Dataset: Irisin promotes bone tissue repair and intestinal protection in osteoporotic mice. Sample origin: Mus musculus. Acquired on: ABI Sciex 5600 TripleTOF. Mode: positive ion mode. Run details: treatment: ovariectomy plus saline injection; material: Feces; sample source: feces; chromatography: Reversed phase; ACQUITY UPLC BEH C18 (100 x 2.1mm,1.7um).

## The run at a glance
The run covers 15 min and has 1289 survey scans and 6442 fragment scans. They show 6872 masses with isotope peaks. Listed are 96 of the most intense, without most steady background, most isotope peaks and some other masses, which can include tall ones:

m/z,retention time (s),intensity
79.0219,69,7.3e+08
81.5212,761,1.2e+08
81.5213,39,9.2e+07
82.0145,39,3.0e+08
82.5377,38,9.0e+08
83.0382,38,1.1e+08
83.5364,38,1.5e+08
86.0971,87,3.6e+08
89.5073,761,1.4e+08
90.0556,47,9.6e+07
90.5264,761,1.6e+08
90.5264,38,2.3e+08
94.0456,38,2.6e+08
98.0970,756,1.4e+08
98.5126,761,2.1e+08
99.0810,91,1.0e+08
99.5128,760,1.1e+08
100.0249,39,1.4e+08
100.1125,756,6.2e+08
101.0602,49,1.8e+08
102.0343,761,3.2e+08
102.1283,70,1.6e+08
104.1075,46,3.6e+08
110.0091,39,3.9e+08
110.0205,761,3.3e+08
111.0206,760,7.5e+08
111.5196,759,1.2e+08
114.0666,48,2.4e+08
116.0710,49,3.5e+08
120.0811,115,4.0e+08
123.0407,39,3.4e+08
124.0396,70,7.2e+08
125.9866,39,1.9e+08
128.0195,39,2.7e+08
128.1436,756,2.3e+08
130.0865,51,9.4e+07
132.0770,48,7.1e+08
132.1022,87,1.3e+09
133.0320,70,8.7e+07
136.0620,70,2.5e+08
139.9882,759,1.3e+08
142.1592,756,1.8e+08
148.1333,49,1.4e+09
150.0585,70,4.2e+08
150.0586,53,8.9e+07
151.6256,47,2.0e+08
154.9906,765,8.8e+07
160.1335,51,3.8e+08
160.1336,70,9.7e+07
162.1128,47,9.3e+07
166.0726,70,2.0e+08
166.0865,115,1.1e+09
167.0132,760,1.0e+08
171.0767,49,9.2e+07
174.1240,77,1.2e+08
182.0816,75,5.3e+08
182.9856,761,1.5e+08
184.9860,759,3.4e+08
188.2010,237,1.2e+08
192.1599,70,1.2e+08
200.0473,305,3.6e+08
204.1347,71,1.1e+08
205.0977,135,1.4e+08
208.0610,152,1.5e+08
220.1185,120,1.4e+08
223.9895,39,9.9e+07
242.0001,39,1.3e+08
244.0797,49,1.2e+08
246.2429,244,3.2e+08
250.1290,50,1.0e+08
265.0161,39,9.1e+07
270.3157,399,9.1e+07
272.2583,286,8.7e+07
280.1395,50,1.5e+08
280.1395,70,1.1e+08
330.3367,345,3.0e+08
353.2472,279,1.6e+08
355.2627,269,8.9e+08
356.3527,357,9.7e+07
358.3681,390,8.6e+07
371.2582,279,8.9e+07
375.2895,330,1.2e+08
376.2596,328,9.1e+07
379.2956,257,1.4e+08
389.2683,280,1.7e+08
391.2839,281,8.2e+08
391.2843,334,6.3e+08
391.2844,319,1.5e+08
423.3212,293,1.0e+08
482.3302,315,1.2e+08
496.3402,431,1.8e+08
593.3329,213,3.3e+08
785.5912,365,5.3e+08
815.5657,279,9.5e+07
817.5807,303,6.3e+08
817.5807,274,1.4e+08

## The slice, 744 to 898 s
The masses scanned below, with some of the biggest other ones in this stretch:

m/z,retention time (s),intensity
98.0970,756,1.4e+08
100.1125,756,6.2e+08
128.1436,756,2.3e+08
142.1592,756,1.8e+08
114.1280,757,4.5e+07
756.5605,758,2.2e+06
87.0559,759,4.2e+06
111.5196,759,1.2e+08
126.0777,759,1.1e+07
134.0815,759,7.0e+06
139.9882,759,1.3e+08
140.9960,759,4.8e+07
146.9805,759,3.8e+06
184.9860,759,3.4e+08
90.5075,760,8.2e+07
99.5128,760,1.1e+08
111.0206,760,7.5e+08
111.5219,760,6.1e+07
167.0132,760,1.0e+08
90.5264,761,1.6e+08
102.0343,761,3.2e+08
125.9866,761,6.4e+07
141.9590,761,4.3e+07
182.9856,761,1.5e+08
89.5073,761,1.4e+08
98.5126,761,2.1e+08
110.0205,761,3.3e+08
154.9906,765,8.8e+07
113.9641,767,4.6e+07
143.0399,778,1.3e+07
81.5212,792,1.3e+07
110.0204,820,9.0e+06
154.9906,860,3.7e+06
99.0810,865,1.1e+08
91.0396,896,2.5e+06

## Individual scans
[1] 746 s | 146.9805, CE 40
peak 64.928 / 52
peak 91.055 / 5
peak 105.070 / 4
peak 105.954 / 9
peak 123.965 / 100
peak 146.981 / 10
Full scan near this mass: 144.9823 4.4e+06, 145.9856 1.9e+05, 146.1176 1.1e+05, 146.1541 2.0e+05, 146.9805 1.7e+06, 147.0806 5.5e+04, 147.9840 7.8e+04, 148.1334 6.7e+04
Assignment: Likely inorganic or metal-containing ion. Estimated probability 0.80.

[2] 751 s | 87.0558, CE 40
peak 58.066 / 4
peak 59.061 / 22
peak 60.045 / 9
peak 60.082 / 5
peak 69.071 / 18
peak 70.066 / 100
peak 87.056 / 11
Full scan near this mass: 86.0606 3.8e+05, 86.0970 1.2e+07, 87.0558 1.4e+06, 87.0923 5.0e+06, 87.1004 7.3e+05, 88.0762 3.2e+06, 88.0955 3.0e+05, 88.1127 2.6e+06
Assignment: Composition C3H7N2O+; not identified further. A better scan would help confirm this. The spectrum may be mixed.

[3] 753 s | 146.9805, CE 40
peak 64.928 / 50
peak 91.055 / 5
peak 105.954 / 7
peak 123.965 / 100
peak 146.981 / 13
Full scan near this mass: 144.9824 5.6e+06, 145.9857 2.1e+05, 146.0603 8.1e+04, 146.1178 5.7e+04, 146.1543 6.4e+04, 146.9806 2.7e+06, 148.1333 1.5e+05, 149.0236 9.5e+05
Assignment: Likely inorganic or metal-containing ion. Estimated probability 0.80.

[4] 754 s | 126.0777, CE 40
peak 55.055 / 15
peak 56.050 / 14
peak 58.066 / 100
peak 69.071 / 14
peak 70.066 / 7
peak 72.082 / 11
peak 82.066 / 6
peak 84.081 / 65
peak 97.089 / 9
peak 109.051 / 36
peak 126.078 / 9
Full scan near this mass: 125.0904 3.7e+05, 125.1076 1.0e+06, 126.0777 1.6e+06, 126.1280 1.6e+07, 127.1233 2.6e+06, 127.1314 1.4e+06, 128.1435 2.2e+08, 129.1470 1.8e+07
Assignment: C4H8N5+; most likely C4H7N5 as [M+H]+. No structure assigned. Estimated probability 0.82. The spectrum may be mixed.
Chance of each structure for C4H7N5 [M+H]+: 0.16 2-(1H-imidazol-5-yl)guanidine, NC(N)=Nc1cnc[nH]1; 0.10 2,4,6-Triaminopyrimidine, Nc1cc(N)nc(N)n1; 0.04 4-amino-1H-imidazole-5-carboximidamide, N=C(N)c1[nH]cnc1N; 0.70 other
Fragment ions: m/z 109.051 C4H5N4+ (loss of NH3); m/z 126.078 precursor

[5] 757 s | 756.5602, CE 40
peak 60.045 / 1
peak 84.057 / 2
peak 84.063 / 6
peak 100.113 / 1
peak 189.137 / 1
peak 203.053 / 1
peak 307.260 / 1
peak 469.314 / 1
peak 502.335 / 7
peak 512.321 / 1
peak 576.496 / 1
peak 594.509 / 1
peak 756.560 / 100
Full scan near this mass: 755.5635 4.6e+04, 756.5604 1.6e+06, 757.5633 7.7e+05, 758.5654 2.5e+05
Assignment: C40H79NNaO10+; most likely C40H79NO10 as [M+Na]+. No structure assigned. Estimated probability 0.95.
Fragment ions: m/z 60.045 C2H6NO+; m/z 100.113 C6H14N+; m/z 203.053 C6H12NaO6+; m/z 469.314 C24H46NaO7+; m/z 502.335 C24H49NNaO8+; m/z 512.321 C25H47NNaO8+; m/z 576.496 C34H67NNaO4+; m/z 594.509 C34H69NNaO5+; m/z 756.560 precursor

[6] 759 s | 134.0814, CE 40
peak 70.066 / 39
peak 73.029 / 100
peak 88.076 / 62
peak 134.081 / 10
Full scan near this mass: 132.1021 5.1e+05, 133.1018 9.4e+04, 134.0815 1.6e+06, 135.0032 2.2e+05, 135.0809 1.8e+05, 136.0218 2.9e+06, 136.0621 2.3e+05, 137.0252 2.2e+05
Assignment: C5H12NO3+; most likely C5H11NO3 as [M+H]+. No structure assigned. Estimated probability 0.98. Likely class: Carboxylic acids and derivatives.
Fragment ions: m/z 70.066 C4H8N+ (loss of CH2O2 + H2O); m/z 73.029 C3H5O2+ (loss of C2H7NO); m/z 88.076 C4H10NO+ (loss of CH2O2); m/z 134.081 precursor

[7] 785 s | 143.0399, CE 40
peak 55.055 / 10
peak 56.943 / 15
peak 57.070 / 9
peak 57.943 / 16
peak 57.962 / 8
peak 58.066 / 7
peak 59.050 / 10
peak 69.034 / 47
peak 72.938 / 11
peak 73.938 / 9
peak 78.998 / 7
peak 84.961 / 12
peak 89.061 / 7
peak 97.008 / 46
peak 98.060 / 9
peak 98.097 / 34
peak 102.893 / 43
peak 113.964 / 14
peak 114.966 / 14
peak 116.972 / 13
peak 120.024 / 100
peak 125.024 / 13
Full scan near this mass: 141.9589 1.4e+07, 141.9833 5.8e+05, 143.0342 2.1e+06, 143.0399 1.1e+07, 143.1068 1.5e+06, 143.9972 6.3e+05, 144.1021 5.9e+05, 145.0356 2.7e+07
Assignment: Small ions: 69.034 C4H5O+.

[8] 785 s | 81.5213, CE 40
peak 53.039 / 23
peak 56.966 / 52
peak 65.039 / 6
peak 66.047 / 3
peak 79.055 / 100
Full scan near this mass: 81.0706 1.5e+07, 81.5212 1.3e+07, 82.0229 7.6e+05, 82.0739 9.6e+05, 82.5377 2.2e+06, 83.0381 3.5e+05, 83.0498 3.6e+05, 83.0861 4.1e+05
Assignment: No annotation. The spectrum may be mixed.

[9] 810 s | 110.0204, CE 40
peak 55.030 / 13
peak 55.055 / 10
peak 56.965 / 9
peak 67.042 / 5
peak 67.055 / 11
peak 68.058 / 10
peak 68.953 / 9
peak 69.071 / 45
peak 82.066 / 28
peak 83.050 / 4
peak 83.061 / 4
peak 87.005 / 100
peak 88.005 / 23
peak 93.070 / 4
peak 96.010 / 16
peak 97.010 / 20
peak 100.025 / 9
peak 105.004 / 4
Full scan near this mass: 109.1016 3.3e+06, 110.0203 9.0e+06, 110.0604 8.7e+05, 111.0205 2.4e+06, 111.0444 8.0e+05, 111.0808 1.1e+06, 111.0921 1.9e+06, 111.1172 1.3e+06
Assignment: Likely inorganic or metal-containing ion. A better scan would help confirm this. Estimated probability 0.89.

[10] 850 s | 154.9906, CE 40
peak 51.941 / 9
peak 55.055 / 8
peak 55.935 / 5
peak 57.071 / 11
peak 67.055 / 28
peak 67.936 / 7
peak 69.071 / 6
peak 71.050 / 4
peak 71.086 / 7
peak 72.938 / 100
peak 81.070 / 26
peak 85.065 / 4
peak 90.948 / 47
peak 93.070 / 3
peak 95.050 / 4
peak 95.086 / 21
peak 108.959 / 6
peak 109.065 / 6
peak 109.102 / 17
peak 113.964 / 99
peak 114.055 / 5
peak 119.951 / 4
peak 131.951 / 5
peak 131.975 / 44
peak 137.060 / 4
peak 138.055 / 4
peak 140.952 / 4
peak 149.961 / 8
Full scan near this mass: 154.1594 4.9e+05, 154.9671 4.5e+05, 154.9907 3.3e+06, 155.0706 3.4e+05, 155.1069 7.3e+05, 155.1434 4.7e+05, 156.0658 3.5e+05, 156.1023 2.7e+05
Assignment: Probably not a sample metabolite as such: iron adduct ion, FeC4H7N2O+. Estimated probability 0.94.

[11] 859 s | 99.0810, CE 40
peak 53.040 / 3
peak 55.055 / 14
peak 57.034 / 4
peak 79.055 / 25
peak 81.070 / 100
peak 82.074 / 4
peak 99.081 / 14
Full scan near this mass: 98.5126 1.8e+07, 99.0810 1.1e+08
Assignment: C6H11O+; most likely C6H10O as [M+H]+. No structure assigned. Estimated probability 0.79.
Chance of each structure for C6H10O [M+H]+: 0.13 Cyclohexanone, O=C1CCCCC1; 0.08 3-methylcyclopentanone, CC1CCC(=O)C1; 0.07 4-hexen-3-one, CC=CC(=O)CC; 0.72 other
Fragment ions: m/z 55.055 C4H7+ (loss of C2H4O); m/z 57.034 C3H5O+ (loss of C3H6); m/z 81.070 C6H9+ (loss of H2O); m/z 99.081 precursor

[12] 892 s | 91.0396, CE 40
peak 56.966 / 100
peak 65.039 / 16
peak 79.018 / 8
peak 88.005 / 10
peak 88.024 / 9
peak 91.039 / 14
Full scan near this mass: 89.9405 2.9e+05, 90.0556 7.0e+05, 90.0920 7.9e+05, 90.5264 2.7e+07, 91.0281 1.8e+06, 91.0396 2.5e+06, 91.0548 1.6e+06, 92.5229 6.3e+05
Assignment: Not annotated. The spectrum may be mixed.

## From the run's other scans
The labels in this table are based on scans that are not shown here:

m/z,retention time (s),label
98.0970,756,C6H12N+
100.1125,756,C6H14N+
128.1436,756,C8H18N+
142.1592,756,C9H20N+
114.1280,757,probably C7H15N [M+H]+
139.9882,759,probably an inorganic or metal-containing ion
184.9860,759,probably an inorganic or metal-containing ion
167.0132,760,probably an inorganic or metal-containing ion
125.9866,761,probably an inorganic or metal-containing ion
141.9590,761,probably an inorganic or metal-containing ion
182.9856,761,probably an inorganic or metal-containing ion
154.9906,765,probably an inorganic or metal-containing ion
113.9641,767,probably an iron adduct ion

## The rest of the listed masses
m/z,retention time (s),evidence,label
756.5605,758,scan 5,probably C40H79NO10 [M+Na]+
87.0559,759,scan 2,probably C3H7N2O+ (the spectrum may be mixed)
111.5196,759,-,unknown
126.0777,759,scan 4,probably C4H7N5 [M+H]+ (the spectrum may be mixed)
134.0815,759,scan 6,probably C5H11NO3 [M+H]+
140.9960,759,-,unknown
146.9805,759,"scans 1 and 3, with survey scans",probably an isotope peak of 144.9824
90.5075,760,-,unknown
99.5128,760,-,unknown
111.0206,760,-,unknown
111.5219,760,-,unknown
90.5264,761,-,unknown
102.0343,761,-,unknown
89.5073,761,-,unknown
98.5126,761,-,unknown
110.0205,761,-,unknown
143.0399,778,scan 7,unknown
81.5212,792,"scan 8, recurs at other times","unknown (perhaps background, or a peak's tail)"
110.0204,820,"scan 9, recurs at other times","probably an inorganic or metal-containing ion (perhaps background, or a peak's tail)"
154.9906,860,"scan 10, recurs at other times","probably an iron adduct ion (perhaps background, or a peak's tail)"
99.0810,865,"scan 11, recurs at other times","probably C6H10O [M+H]+ (perhaps background, or a peak's tail)"
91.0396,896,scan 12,unknown